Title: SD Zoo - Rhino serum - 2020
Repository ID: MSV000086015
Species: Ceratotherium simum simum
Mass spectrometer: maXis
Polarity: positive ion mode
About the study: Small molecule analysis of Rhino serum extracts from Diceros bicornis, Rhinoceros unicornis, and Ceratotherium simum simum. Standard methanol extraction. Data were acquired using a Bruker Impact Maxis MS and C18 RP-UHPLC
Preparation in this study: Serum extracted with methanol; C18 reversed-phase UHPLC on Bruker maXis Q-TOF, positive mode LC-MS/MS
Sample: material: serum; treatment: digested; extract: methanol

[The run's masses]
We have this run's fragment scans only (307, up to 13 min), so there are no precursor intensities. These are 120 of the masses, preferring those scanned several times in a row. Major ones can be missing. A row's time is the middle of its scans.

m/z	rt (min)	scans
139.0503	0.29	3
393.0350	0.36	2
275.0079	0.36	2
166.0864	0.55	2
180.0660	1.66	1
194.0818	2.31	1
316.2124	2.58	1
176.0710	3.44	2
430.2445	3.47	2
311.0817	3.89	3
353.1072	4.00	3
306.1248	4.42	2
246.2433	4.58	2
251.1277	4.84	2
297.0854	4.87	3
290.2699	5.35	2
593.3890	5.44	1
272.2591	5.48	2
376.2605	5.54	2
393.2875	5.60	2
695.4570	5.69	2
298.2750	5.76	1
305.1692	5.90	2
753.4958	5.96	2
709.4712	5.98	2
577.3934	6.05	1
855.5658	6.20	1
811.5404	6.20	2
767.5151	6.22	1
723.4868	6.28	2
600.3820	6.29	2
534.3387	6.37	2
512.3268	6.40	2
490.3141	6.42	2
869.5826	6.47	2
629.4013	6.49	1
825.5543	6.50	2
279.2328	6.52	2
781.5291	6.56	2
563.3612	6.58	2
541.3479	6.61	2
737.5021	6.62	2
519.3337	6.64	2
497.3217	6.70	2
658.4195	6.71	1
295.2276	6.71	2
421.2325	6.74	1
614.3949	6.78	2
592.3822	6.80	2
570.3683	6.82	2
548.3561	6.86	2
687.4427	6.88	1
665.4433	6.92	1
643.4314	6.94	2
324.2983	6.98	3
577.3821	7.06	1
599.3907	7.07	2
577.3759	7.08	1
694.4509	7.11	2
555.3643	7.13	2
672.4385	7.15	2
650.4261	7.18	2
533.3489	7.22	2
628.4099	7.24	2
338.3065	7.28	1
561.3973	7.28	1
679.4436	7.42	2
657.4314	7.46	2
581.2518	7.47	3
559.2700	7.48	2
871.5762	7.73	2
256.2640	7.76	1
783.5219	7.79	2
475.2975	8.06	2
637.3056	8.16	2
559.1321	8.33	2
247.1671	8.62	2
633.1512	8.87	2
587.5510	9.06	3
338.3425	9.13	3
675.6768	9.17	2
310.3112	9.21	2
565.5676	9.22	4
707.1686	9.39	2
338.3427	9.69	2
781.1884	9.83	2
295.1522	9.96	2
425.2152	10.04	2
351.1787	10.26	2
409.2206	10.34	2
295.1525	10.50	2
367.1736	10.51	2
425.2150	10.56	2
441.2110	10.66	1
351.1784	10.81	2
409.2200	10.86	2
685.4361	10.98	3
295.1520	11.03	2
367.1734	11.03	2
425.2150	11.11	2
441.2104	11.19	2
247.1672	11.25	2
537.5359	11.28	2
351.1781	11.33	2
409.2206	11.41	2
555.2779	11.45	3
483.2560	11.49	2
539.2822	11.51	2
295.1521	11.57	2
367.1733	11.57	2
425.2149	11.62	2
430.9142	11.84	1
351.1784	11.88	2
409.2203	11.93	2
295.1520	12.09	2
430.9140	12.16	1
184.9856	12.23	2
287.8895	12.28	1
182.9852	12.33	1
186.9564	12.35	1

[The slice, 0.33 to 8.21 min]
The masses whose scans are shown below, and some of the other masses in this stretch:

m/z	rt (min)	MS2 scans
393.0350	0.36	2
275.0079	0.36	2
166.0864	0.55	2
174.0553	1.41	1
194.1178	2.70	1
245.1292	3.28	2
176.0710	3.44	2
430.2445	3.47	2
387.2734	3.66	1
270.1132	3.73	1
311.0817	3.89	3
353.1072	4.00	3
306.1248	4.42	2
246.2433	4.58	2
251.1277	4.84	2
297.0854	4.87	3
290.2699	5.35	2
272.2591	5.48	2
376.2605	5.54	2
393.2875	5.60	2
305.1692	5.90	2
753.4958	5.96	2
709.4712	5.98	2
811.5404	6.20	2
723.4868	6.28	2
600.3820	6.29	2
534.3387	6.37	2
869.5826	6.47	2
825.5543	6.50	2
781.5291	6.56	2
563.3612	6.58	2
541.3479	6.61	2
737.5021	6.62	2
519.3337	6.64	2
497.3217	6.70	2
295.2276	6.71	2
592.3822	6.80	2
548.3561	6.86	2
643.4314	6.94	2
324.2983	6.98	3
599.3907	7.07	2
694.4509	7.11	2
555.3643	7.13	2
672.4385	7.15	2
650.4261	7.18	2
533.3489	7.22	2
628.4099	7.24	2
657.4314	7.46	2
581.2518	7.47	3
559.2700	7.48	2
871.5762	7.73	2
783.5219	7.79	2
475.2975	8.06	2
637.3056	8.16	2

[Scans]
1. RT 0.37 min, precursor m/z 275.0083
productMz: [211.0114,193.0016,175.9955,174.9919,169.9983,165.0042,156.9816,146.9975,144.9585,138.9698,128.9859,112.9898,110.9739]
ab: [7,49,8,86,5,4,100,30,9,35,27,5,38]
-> Reads as metal adduct ion. Estimated probability 0.84.

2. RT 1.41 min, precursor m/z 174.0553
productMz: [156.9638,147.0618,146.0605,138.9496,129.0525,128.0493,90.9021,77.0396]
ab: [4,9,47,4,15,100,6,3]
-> Composition C10H8NO2+; not identified further. Estimated probability 1.00.
Peak formulas, by exact mass: 146.0605: C9H8NO+ (CO lost); 128.0493: C9H6N+ (CH2O2 lost)

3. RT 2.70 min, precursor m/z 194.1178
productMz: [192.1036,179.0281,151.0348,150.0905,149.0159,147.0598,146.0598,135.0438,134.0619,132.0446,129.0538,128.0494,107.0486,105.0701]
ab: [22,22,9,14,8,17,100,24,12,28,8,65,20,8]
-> Composition C11H16NO2+; not identified further. Estimated probability 0.99.
Peak formulas, by exact mass: 150.0905: C9H12NO+ (C2H4O lost); 146.0598: C9H8NO+; 135.0438: C8H7O2+ (C3H9N lost); 132.0446: C8H6NO+; 128.0494: C9H6N+; 107.0486: C7H7O+ (C4H9NO lost); 105.0701: C8H9+ (C3H7NO2 lost)

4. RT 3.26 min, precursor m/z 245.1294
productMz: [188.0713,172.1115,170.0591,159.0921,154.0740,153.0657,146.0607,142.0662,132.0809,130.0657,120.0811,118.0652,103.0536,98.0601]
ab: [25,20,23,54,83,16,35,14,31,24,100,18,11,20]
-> Likely cyclo(L-Phe-D-Pro), O=C1NC(Cc2ccccc2)C(=O)N2CCCC12 or a close isomer (C14H16N2O2, [M+H]+). Estimated probability 0.85. Class: Carboxylic acids and derivatives.
Peak formulas, by exact mass: 188.0713: C11H10NO2+ (C3H7N lost); 172.1115: C12H14N+ (C2H3NO2 lost); 170.0591: C11H8NO+ (C3H9NO lost); 159.0921: C10H11N2+ (C4H6O2 lost); 154.0740: C7H10N2O2+•; 153.0657: C7H9N2O2+ (C7H8 lost); 146.0607: C9H8NO+ (C5H9NO lost); 142.0662: C10H8N+ (C4H9NO2 lost); 132.0809: C9H10N+ (C5H7NO2 lost); 130.0657: C9H8N+ (C5H9NO2 lost); 120.0811: C8H10N+ (C6H7NO2 lost); 118.0652: C8H8N+ (C6H9NO2 lost); 103.0536: C8H7+ (C6H10N2O2 lost); 98.0601: C5H8NO+ (C9H9NO lost)

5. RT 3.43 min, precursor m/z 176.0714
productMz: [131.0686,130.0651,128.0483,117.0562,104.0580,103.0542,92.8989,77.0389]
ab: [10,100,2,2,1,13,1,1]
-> Likely Indole-3-acetic acid, O=C(O)Cc1c[nH]c2ccccc12 (C10H9NO2, [M+H]+). Estimated probability 0.71.
Chance of each structure for C10H9NO2 [M+H]+: Indole-3-acetic acid, O=C(O)Cc1c[nH]c2ccccc12: 0.71; other: 0.29
Peak formulas, by exact mass: 130.0651: C9H8N+ indolylmethyl (quinolinium); 103.0542: C8H7+ (C2H3NO2 lost)

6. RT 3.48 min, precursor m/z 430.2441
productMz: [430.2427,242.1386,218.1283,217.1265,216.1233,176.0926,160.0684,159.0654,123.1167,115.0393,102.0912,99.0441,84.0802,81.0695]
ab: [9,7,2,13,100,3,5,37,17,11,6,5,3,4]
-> Likely COC(=O)CCC(=O)OCCN1C(C)(C)CC(OC(=O)CCC(=O)OC)CC1(C)C (C21H35NO8, [M+H]+). Estimated probability 0.78.
Chance of each structure for C21H35NO8 [M+H]+: COC(=O)CCC(=O)OCCN1C(C)(C)CC(OC(=O)CCC(=O)OC)CC1(C)C: 0.78; other: 0.22
Peak formulas, by exact mass: 430.2427: C21H36NO8+ precursor; 242.1386: C12H20NO4+ (C9H16O4 lost); 216.1233: C10H18NO4+; 159.0654: C7H11O4+ from *CCOC(=O)CCC(=O)OC; 123.1167: C9H15+; 115.0393: C5H7O3+ from *C(=O)CCC(=O)OC; 102.0912: C5H12NO+; 99.0441: C5H7O2+

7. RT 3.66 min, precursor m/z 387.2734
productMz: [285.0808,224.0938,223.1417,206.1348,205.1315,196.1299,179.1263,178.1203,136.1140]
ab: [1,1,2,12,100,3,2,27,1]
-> Composition C20H36N4NaO2+; not identified further. Estimated probability 0.98.
Peak formulas, by exact mass: 205.1315: C10H18N2NaO+ (C10H18N2O lost); 178.1203: C9H17NNaO+

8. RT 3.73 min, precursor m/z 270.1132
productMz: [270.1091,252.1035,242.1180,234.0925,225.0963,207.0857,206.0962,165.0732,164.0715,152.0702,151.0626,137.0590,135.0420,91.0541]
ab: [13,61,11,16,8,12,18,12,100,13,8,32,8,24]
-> Likely formula C16H15NO3 ([M+H]+, ion C16H16NO3+). Estimated probability 0.93.
Chance of each structure for C16H15NO3 [M+H]+: O=C(c1ccccc1)C1NCCc2cc(O)c(O)cc21 (in silico): 0.17; other: 0.83
Peak formulas, by exact mass: 252.1035: C16H14NO2+ (H2O lost); 242.1180: C15H16NO2+ (CO lost); 234.0925: C16H12NO+ (2 H2O lost); 206.0962: C15H12N+ (CH2O2 + H2O lost); 164.0715: C9H10NO2+ (C7H6O lost); 152.0702: C8H10NO2+ (C8H6O lost); 137.0590: C8H9O2+ (C8H7NO lost); 91.0541: C7H7+ (C9H9NO3 lost)

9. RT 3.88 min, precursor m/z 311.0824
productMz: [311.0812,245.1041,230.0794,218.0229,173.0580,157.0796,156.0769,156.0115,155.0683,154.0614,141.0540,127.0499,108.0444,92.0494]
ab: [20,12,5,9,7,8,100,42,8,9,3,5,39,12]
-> Likely Sulfadimethoxine, COc1cc(NS(=O)(=O)c2ccc(N)cc2)nc(OC)n1 (C12H14N4O4S, [M+H]+). Estimated probability 0.79.
Chance of each structure for C12H14N4O4S [M+H]+: Sulfadimethoxine, COc1cc(NS(=O)(=O)c2ccc(N)cc2)nc(OC)n1: 0.79; sulphamoprine, COc1cc(OC)nc(NS(=O)(=O)c2ccc(N)cc2)n1: 0.09; Sulfadoxine, COc1ncnc(NS(=O)(=O)c2ccc(N)cc2)c1OC: 0.05; other: 0.07
Peak formulas, by exact mass: 311.0812: C12H15N4O4S+ precursor; 245.1041: C12H13N4O2+ (H2O2S lost); 218.0229: C6H8N3O4S+ from *S(=O)(=O)Nc1cc(OC)nc(OC)n1; 156.0769: C6H10N3O2+ from *Nc1cc(OC)nc(OC)n1; 156.0115: C6H6NO2S+ from *S(=O)(=O)c1ccc(N)cc1; 154.0614: C6H8N3O2+ from *Nc1cc(OC)nc(OC)n1; 127.0499: C5H7N2O2+ (C7H8N2O2S lost); 108.0444: C6H6NO+; 92.0494: C6H6N+ from *c1ccc(N)cc1

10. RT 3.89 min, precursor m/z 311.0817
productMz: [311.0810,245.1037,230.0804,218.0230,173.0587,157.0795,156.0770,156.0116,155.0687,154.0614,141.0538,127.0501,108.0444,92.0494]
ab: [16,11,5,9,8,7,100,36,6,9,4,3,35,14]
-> Likely Sulfadimethoxine, COc1cc(NS(=O)(=O)c2ccc(N)cc2)nc(OC)n1 (C12H14N4O4S, [M+H]+). Estimated probability 0.79.
Chance of each structure for C12H14N4O4S [M+H]+: Sulfadimethoxine, COc1cc(NS(=O)(=O)c2ccc(N)cc2)nc(OC)n1: 0.79; sulphamoprine, COc1cc(OC)nc(NS(=O)(=O)c2ccc(N)cc2)n1: 0.09; Sulfadoxine, COc1ncnc(NS(=O)(=O)c2ccc(N)cc2)c1OC: 0.05; other: 0.07
Peak formulas, by exact mass: 311.0810: C12H15N4O4S+ precursor; 245.1037: C12H13N4O2+ (H2O2S lost); 218.0230: C6H8N3O4S+ from *S(=O)(=O)Nc1cc(OC)nc(OC)n1; 156.0770: C6H10N3O2+ from *Nc1cc(OC)nc(OC)n1; 156.0116: C6H6NO2S+ from *S(=O)(=O)c1ccc(N)cc1; 154.0614: C6H8N3O2+ from *Nc1cc(OC)nc(OC)n1; 108.0444: C6H6NO+; 92.0494: C6H6N+ from *c1ccc(N)cc1

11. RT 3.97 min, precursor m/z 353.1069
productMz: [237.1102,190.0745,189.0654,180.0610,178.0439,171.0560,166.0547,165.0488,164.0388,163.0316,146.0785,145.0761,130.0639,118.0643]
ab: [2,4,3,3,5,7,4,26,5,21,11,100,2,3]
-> Best ion formula, uncertain: C18H17N4O2S+. Estimated probability 0.73.
Peak formulas, by exact mass: 178.0439: C8H8N3S+ (C10H9NO2 lost); 171.0560: C10H7N2O+ (C8H10N2OS lost); 165.0488: C8H9N2S+ (C10H8N2O2 lost); 163.0316: C8H7N2S+ (C10H10N2O2 lost); 145.0761: C9H9N2+

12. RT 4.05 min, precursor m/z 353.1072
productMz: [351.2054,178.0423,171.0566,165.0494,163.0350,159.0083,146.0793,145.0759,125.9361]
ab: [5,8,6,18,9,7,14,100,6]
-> Best ion formula, uncertain: C18H17N4O2S+. Estimated probability 0.73.
Peak formulas, by exact mass: 178.0423: C8H8N3S+ (C10H9NO2 lost); 171.0566: C10H7N2O+ (C8H10N2OS lost); 165.0494: C8H9N2S+ (C10H8N2O2 lost); 145.0759: C9H9N2+

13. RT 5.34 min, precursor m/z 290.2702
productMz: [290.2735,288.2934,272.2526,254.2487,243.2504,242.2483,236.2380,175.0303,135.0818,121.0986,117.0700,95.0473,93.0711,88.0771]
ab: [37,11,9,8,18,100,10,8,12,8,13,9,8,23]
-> Best ion formula, uncertain: C16H36NO3+. Estimated probability 0.54.
Peak formulas, by exact mass: 254.2487: C16H32NO+ (2 H2O lost); 242.2483: C15H32NO+ (CH4O2 lost); 236.2380: C16H30N+ (3 H2O lost); 93.0711: C7H9+

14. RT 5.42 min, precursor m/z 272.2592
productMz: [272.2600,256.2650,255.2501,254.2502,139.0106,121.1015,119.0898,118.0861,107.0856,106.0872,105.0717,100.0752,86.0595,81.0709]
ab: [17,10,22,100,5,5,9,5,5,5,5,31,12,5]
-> Composition C16H34NO2+; not identified further. This scan alone may not settle the call.

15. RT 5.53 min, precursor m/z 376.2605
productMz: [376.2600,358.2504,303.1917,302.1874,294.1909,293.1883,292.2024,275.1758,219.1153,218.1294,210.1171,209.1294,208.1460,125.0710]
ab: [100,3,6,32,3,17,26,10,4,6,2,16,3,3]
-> Likely CC(C)(C)C(=O)Nc1cc(NC(=O)C(C)(C)C)cc(NC(=O)C(C)(C)C)c1 (C21H33N3O3, [M+H]+). Estimated probability 0.71.
Chance of each structure for C21H33N3O3 [M+H]+: CC(C)(C)C(=O)Nc1cc(NC(=O)C(C)(C)C)cc(NC(=O)C(C)(C)C)c1: 0.71; other: 0.29
Peak formulas, by exact mass: 376.2600: C21H34N3O3+ precursor; 358.2504: C21H32N3O2+ (H2O lost); 302.1874: C17H24N3O2+ (C4H10O lost); 292.2024: C16H26N3O2+ from *Nc1cc(NC(=O)C(C)(C)C)cc(NC(=O)C(C)(C)C)c1; 275.1758: C16H23N2O2+ from *c1cc(NC(=O)C(C)(C)C)cc(NC(=O)C(C)(C)C)c1; 218.1294: C12H16N3O+ (C9H18O2 lost); 209.1294: C11H17N2O2+ (C10H17NO lost); 125.0710: C6H9N2O+

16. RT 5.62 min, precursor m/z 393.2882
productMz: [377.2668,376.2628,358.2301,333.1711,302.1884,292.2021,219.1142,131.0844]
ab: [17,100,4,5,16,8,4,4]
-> Comes out with scan 15, and together they fit one molecule, C21H33N3O3, as [M+H]+ there and [M+NH4]+ here. That would make the ion C21H37N4O3+.

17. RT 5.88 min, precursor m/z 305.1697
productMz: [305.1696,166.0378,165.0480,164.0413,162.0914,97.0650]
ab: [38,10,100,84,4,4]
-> Tentative formulas, best first: C17H25N2OS+ 0.11. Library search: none.

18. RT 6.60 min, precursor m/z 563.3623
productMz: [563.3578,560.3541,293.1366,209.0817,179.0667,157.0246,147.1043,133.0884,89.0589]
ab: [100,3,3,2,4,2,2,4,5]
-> Best ion formula, uncertain: C32H51O8+. This scan alone may not settle the call.

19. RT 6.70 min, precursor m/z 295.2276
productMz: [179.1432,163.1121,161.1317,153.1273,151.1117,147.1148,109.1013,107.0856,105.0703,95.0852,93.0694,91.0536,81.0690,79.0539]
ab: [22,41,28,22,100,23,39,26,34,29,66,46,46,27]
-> Likely formula C18H30O3 ([M+H]+, ion C18H31O3+). Estimated probability 0.80.
Peak formulas, by exact mass: 179.1432: C12H19O+ (C6H12O2 lost); 163.1121: C11H15O+ (C7H16O2 lost); 161.1317: C12H17+ (C6H14O3 lost); 153.1273: C10H17O+ (C8H14O2 lost); 151.1117: C10H15O+ (C8H16O2 lost); 109.1013: C8H13+ (C10H18O3 lost); 107.0856: C8H11+ (C10H20O3 lost); 105.0703: C8H9+ (C10H22O3 lost); 95.0852: C7H11+; 93.0694: C7H9+; 91.0536: C7H7+; 81.0690: C6H9+; 79.0539: C6H7+

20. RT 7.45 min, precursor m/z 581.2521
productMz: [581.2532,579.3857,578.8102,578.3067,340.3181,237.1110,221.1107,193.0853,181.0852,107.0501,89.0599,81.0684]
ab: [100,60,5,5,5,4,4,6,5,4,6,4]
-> Low-mass fragments fit 107.0501 C7H7O+, 89.0599 C4H9O2+. No confident formula. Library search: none.

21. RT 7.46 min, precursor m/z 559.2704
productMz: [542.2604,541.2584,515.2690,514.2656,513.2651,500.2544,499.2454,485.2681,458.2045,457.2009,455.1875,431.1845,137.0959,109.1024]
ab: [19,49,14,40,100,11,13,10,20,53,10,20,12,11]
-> Best ion formula, uncertain: C34H39O7+. Estimated probability 0.53.
Chance of each structure for C34H38O7 [M+H]+: CC1(C)CCCC2(C)C3=CC(=O)C(=O)C(=C4C(=O)C5C(C)(C)CCCC5(C)c5cc(O)c(O)cc54)C3=C(O)C(O)=C12: 0.22; CC(=O)C1=C(O)C2(O)C(=O)C3=C(O)c4c(O)ccc(-c5ccc(C(C)C)cc5)c4CC3(C)CC2(C)C(C(C)C)C1=O: 0.06; other: 0.72
Peak formulas, by exact mass: 541.2584: C34H37O6+ (H2O lost); 513.2651: C33H37O5+ (CH2O2 lost); 500.2544: C32H36O5+•; 499.2454: C32H35O5+ (C2H4O2 lost); 485.2681: C32H37O4+ (C2H2O3 lost); 457.2009: C29H29O5+ (C5H10O2 lost); 455.1875: C29H27O5+ (C5H12O2 lost); 431.1845: C27H27O5+ (C7H12O2 lost); 137.0959: C9H13O+; 109.1024: C8H13+

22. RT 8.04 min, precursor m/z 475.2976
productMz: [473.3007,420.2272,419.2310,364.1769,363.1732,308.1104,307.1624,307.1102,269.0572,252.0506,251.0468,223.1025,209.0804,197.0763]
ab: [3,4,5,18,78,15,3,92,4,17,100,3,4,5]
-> Likely formula C28H43O4P ([M+H]+, ion C28H44O4P+). Estimated probability 0.90. Class: Organic phosphoric acids and derivatives.
Peak formulas, by exact mass: 363.1732: C20H28O4P+ (C8H16 lost); 307.1102: C16H20O4P+ (C12H24 lost); 251.0468: C12H12O4P+

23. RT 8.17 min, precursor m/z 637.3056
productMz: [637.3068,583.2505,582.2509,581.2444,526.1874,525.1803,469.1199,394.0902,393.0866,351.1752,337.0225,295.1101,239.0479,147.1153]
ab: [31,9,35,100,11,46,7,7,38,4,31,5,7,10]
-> Best ion formula, uncertain: C33H51O8P2+. Estimated probability 0.58.
Chance of each structure for C33H50O8P2 [M+H]+: CC(C)(C)c1ccc(OP2(=O)OCC3(CO2)COP(=O)(Oc2ccc(C(C)(C)C)cc2C(C)(C)C)OC3)c(C(C)(C)C)c1: 0.47; other: 0.53
Peak formulas, by exact mass: 637.3068: C33H51O8P2+ precursor; 582.2509: C29H44O8P2+•; 581.2444: C29H43O8P2+ (C4H8 lost); 526.1874: C25H36O8P2+•; 525.1803: C25H35O8P2+ (C8H16 lost); 469.1199: C21H27O8P2+ (C12H24 lost); 393.0866: C15H23O8P2+

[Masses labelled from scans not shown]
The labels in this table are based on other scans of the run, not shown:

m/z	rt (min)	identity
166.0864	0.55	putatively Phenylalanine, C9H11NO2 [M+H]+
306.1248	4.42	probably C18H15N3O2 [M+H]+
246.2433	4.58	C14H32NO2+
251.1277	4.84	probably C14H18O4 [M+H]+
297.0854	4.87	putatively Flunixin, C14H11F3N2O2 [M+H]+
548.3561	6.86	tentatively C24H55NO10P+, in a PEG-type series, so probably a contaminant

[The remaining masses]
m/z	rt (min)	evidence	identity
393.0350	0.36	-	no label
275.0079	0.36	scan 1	probably a metal adduct ion
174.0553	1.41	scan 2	C10H8NO2+
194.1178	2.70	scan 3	C11H16NO2+
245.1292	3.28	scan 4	likely cyclo(L-Phe-D-Pro) or an isomer, C14H16N2O2 [M+H]+
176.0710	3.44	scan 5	likely Indole-3-acetic acid, C10H9NO2 [M+H]+
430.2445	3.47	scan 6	likely COC(=O)CCC(=O)OCCN1C(C)(C)CC(OC(=O)CCC(=O)OC)CC1(C)C, C21H35NO8 [M+H]+, usually a lab contaminant
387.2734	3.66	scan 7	C20H36N4NaO2+
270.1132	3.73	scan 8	probably C16H15NO3 [M+H]+
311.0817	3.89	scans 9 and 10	likely Sulfadimethoxine, C12H14N4O4S [M+H]+, often an added standard
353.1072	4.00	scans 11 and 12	tentatively C18H17N4O2S+
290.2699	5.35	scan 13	tentatively C16H36NO3+
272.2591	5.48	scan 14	probably C16H34NO2+
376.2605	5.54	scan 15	likely CC(C)(C)C(=O)Nc1cc(NC(=O)C(C)(C)C)cc(NC(=O)C(C)(C)C)c1, C21H33N3O3 [M+H]+, usually a lab contaminant
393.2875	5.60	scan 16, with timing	probably [M+NH4]+ of the molecule that gives 376.2605 (C21H33N3O3), usually a lab contaminant
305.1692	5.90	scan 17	no label
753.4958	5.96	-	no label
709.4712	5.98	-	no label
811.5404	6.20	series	probably an ethoxylated polymer, in a series with steps of C2H4O
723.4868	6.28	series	probably an ethoxylated polymer, in a series with steps of C2H4O
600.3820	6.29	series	probably an ethoxylated polymer, in a series with steps of C2H4O
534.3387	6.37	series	probably an ethoxylated polymer, in a series with steps of C2H4O
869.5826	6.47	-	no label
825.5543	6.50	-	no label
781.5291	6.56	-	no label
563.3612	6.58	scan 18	tentatively C32H51O8+, in a PEG-type series, so probably a contaminant
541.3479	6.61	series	probably an ethoxylated polymer, in a series with steps of C2H4O
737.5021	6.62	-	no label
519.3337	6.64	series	probably an ethoxylated polymer, in a series with steps of C2H4O
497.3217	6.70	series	probably an ethoxylated polymer, in a series with steps of C2H4O
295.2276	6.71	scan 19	probably C18H30O3 [M+H]+
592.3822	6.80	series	probably an ethoxylated polymer, in a series with steps of C2H4O
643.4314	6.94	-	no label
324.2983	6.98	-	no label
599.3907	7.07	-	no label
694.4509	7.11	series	probably an ethoxylated polymer, in a series with steps of C2H4O
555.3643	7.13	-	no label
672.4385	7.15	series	probably an ethoxylated polymer, in a series with steps of C2H4O
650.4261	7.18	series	probably an ethoxylated polymer, in a series with steps of C2H4O
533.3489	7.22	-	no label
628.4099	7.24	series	probably an ethoxylated polymer, in a series with steps of C2H4O
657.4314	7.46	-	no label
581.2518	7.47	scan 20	no label
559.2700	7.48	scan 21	tentatively C34H39O7+
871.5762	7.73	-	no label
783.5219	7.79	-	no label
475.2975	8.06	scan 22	probably C28H43O4P [M+H]+
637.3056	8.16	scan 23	tentatively C33H51O8P2+

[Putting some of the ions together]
- At 5.54 min, 2 masses probably come from one molecule, likely CC(C)(C)C(=O)Nc1cc(NC(=O)C(C)(C)C)cc(NC(=O)C(C)(C)C)c1 (C21H33N3O3), usually a lab contaminant: 376.2605 [M+H]+ and 393.2875 [M+NH4]+.